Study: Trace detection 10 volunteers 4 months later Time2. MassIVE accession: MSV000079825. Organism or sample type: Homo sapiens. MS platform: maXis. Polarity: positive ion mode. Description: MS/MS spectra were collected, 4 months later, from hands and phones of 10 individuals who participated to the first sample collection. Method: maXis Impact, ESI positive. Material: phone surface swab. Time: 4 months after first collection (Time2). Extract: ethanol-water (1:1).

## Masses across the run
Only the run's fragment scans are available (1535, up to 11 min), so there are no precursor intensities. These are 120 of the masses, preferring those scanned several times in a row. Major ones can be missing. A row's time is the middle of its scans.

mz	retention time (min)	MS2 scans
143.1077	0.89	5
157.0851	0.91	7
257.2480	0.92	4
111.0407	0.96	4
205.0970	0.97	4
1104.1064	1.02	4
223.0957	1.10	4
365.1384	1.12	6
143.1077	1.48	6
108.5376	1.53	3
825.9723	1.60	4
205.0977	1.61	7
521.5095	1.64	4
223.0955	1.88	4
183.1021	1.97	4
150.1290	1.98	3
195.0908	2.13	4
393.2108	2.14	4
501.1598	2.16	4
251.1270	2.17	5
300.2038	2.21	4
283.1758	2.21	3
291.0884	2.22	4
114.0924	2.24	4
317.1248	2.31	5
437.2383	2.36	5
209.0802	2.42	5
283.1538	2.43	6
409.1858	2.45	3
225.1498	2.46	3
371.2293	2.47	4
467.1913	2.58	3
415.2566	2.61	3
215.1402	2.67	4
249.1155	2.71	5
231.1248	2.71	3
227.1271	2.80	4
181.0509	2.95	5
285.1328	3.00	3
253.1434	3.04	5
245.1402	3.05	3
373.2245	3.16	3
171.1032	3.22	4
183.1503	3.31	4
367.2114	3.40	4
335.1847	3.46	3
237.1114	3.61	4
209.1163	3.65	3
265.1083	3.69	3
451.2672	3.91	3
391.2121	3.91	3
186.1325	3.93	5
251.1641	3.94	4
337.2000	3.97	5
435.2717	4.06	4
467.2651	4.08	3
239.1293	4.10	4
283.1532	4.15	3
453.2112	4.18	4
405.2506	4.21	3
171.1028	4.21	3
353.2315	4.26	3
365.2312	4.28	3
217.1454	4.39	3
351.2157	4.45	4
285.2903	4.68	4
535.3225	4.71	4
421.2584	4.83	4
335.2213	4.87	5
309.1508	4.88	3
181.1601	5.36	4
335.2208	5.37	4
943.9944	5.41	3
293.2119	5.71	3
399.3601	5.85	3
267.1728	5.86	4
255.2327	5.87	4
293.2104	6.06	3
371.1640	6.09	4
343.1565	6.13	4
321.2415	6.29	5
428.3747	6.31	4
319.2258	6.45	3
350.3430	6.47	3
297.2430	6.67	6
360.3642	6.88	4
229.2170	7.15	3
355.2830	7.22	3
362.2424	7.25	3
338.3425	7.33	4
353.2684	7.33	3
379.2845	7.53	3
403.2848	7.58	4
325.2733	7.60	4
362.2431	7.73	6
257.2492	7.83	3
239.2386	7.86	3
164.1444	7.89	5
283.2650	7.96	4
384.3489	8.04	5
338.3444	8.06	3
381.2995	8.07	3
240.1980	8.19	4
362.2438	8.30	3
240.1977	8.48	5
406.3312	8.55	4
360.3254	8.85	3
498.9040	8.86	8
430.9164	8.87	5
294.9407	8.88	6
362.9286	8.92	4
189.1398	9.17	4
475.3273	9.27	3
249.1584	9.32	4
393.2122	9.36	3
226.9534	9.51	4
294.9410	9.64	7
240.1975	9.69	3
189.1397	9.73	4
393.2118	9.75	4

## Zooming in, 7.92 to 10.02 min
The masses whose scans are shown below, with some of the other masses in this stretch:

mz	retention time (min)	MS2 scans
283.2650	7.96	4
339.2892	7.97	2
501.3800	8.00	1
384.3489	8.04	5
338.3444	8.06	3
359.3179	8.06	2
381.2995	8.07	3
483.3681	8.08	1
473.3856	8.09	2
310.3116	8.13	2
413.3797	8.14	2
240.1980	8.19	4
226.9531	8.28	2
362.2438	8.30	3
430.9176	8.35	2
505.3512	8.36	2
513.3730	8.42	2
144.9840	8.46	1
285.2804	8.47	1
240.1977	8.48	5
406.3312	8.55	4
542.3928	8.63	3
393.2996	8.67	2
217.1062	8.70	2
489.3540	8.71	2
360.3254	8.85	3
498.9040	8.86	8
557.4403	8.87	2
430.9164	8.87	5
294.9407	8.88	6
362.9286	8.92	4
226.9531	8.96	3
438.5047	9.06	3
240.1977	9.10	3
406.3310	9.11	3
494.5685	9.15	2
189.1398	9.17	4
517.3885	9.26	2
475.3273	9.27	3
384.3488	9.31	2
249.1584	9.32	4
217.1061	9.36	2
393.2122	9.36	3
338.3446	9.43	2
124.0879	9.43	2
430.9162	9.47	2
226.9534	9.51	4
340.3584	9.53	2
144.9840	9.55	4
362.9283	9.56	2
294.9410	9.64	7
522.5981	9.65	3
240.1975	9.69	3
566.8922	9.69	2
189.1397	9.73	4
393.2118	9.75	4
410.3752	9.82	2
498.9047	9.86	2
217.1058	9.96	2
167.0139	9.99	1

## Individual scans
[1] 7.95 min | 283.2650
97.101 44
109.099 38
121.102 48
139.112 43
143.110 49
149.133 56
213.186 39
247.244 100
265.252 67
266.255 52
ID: Likely formula C18H34O2 ([M+H]+, ion C18H35O2+).

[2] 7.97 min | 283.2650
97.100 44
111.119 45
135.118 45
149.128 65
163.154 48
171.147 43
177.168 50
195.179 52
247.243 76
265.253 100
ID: Tentative composition C18H35O2+. Much of the strong signal is not assigned to this ion.

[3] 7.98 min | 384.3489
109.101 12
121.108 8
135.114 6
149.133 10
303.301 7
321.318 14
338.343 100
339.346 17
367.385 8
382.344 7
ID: Tentative composition C23H46NO3+. Confidence 0.82.
Chance of each structure for C23H45NO3 [M+H]+:
5-(octadecylamino)-5-oxopentanoic acid, CCCCCCCCCCCCCCCCCCNC(=O)CCCC(=O)O: 0.10
something else: 0.90
Annotated peaks:
m/z 109.101 C8H13+
m/z 149.133 C11H17+
m/z 303.301 C22H39+
m/z 321.318 C22H41O+ (loss of CH5NO2)
m/z 338.343 C22H44NO+ (loss of CH2O2)

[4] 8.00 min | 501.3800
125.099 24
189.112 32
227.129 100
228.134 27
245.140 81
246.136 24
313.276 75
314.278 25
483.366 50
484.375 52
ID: Tentative composition C28H53O7+.
Annotated peaks:
m/z 189.112 C9H17O4+
m/z 227.129 C12H19O4+
m/z 245.140 C12H21O5+
m/z 313.276 C19H37O3+ (loss of C9H16O4)
m/z 483.366 C28H51O6+ (loss of H2O)

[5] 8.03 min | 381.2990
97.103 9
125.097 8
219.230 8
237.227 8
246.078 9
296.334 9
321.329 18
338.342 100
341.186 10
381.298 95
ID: Tentative composition C21H42NaO4+. This ion alone may not settle the call. Much of the strong signal is not assigned to this ion.

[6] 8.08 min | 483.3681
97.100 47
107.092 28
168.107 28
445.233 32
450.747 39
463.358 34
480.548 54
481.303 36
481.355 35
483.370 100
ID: Tentative composition C28H51O6+. This ion alone may not settle the call. Much of the strong signal is not assigned to this ion.

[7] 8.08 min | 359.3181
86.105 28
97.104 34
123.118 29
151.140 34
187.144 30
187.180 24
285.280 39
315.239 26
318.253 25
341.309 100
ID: Likely formula C21H42O4 ([M+H]+, ion C21H43O4+).

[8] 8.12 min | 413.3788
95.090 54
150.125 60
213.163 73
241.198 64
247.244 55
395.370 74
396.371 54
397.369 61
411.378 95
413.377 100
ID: Tentative composition C29H49O+. Much of the strong signal is not assigned to this ion.

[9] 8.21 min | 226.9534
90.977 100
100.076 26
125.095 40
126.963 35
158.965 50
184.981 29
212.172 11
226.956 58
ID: Reads as salt cluster ion. Confidence 0.80.

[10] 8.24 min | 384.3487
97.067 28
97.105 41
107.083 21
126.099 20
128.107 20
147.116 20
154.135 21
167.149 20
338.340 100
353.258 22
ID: Tentative composition C23H46NO3+.

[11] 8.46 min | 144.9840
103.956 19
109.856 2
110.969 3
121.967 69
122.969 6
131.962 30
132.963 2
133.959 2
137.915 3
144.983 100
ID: Tentative composition C5H2N2NaS+. Much of the strong signal is not assigned to this ion.

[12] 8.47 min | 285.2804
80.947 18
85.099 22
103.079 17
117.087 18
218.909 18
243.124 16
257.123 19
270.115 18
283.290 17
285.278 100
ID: Tentative composition C18H37O2+.

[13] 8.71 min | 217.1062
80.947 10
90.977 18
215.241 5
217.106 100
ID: Reads as inorganic or metal-containing ion. This scan alone may not settle the call. Confidence 0.71.

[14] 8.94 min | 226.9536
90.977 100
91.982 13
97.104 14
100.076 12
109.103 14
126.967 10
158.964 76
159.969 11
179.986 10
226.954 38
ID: Reads as salt cluster ion. Confidence 0.80.

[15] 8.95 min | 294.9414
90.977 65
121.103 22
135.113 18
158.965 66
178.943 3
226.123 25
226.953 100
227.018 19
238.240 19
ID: Reads as salt cluster ion. Confidence 0.80.

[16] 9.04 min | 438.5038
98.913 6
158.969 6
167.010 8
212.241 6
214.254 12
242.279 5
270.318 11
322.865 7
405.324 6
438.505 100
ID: Tentative composition C30H64N+.

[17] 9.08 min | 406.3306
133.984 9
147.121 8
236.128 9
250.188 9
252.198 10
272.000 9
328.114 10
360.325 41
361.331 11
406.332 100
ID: Tentative composition C25H44NO3+.

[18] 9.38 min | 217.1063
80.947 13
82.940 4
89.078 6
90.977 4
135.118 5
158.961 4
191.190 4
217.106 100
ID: Reads as inorganic or metal-containing ion. This scan alone may not settle the call. Confidence 0.65.

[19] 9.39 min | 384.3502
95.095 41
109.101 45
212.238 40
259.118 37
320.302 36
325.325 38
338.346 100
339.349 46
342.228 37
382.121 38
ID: Tentative composition C23H46NO3+. Much of the strong signal is not assigned to this ion.

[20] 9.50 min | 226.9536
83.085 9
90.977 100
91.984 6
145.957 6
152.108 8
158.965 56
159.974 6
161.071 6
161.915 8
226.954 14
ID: Reads as salt cluster ion. Confidence 0.97.

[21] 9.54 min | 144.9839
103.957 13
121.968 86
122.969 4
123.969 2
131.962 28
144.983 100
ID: Tentative composition C5H2N2NaS+. Much of the strong signal is not assigned to this ion.

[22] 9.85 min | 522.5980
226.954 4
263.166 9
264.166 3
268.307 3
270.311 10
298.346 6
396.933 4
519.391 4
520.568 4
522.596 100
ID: Tentative composition C36H76N+.

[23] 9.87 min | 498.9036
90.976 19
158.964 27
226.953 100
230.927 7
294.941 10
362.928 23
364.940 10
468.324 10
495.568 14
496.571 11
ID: Reads as salt cluster ion. This scan alone may not settle the call. Confidence 0.52.

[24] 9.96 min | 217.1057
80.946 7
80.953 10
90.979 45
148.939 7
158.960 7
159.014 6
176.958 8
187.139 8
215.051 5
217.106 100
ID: Reads as inorganic or metal-containing ion. This scan alone may not settle the call. Confidence 0.76.

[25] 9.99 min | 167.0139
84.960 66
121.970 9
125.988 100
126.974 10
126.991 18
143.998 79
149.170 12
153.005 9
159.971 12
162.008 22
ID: Reads as manganese adduct ion (MnC6H10NO+). Confidence 0.63.

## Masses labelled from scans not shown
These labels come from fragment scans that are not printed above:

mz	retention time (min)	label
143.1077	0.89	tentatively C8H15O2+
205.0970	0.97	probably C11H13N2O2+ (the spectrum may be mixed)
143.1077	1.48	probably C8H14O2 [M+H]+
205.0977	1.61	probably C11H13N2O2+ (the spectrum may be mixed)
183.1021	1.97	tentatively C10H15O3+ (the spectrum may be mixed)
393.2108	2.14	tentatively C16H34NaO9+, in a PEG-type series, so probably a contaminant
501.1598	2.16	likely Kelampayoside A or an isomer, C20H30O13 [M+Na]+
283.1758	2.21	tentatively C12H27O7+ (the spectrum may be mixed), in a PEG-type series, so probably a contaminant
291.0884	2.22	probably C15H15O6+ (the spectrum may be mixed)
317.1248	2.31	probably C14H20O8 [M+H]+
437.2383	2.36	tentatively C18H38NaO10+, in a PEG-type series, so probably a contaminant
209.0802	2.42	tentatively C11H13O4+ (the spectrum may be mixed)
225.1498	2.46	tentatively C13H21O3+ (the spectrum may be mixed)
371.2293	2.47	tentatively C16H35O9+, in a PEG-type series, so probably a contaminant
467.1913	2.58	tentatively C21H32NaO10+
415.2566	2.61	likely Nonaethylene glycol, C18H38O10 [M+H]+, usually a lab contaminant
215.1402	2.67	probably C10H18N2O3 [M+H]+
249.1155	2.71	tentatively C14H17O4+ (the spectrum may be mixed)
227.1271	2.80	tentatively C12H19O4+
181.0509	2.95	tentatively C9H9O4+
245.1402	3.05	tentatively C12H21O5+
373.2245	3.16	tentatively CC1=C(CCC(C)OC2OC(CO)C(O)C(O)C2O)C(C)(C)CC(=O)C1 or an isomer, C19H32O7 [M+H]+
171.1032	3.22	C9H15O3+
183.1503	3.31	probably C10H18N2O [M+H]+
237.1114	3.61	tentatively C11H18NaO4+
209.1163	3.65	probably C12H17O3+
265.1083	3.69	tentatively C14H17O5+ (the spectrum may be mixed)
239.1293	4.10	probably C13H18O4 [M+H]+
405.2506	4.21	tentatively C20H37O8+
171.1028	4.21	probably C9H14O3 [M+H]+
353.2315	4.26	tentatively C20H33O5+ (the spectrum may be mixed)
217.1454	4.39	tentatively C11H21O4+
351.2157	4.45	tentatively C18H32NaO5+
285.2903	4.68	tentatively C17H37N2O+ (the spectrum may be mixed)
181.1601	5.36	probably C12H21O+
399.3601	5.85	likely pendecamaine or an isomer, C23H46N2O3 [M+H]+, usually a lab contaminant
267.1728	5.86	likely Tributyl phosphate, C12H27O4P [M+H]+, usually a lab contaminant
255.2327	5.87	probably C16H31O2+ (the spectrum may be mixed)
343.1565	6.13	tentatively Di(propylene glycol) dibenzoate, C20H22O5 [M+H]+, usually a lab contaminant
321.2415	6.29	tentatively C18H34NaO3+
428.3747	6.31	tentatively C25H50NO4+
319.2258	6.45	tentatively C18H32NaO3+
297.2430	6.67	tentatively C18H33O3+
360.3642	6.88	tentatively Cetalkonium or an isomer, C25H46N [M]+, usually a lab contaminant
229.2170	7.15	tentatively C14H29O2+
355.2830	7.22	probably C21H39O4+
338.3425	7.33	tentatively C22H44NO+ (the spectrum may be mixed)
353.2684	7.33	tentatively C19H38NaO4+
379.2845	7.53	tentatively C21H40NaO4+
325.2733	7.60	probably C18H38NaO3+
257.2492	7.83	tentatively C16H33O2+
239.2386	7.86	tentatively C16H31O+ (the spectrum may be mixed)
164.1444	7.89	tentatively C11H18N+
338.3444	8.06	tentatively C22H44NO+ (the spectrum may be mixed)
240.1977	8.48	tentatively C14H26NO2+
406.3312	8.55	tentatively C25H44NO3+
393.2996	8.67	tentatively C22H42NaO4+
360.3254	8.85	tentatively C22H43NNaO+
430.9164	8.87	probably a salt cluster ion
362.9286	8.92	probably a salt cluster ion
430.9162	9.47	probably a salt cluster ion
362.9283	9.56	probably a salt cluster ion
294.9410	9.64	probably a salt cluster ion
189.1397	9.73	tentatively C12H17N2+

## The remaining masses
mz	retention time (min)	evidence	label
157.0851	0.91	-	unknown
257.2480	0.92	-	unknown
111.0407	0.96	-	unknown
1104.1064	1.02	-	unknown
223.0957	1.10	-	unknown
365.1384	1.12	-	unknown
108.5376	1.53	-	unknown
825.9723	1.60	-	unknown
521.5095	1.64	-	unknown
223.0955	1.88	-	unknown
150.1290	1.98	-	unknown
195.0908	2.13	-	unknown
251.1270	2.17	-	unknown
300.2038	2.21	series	probably an ethoxylated polymer, in a series 44.026 Da apart in neutral mass
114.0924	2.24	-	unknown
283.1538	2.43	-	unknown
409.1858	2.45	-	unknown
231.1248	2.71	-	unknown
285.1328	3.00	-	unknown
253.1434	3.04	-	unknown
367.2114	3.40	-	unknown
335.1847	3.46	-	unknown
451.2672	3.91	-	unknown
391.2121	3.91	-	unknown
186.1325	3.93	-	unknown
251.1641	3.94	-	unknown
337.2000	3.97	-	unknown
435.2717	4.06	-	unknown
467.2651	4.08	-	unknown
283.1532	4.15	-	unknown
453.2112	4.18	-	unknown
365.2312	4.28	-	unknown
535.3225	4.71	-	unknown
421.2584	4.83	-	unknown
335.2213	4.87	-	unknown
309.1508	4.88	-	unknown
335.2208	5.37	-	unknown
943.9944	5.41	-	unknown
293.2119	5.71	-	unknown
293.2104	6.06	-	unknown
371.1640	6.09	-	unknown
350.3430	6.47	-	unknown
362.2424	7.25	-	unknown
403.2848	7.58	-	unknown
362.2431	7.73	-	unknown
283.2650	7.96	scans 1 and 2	probably C18H34O2 [M+H]+
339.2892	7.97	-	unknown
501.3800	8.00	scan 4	tentatively C28H53O7+
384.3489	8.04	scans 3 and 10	tentatively C23H46NO3+
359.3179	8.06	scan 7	probably C21H42O4 [M+H]+
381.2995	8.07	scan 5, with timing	probably [M+Na]+ of the molecule that gives 359.3179 (C21H42O4)
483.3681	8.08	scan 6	tentatively C28H51O6+ (the spectrum may be mixed)
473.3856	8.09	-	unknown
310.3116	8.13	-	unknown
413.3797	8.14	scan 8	tentatively C29H49O+ (the spectrum may be mixed)
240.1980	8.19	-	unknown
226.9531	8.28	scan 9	probably a salt cluster ion
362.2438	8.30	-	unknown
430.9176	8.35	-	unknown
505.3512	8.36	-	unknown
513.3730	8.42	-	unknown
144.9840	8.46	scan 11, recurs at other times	tentatively C5H2N2NaS+ (the spectrum may be mixed) (perhaps background, or a peak's tail)
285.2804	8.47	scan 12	tentatively C18H37O2+
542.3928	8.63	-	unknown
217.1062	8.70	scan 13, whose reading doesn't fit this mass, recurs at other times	unknown (perhaps background, or a peak's tail)
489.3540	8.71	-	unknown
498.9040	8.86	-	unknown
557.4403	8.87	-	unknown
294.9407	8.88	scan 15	probably a salt cluster ion
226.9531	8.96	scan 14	probably a salt cluster ion
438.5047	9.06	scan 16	tentatively C30H64N+
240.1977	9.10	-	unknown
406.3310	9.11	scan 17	tentatively C25H44NO3+
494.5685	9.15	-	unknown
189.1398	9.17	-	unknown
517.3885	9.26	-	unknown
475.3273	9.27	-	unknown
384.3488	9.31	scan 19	tentatively C23H46NO3+ (the spectrum may be mixed)
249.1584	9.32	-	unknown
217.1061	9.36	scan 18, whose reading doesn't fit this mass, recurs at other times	unknown (perhaps background, or a peak's tail)
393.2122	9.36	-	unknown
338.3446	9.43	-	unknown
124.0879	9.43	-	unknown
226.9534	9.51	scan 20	probably a salt cluster ion
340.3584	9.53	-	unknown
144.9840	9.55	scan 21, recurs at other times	tentatively C5H2N2NaS+ (the spectrum may be mixed) (perhaps background, or a peak's tail)
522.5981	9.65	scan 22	tentatively C36H76N+
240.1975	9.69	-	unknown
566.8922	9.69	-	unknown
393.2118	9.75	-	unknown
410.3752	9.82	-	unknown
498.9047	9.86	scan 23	probably a salt cluster ion
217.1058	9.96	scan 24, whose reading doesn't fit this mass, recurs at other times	unknown (perhaps background, or a peak's tail)
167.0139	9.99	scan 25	probably a manganese adduct ion

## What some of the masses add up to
- At 8.06 min, 2 masses probably come from one molecule, C21H42O4: 359.3179 [M+H]+ and 381.2995 [M+Na]+.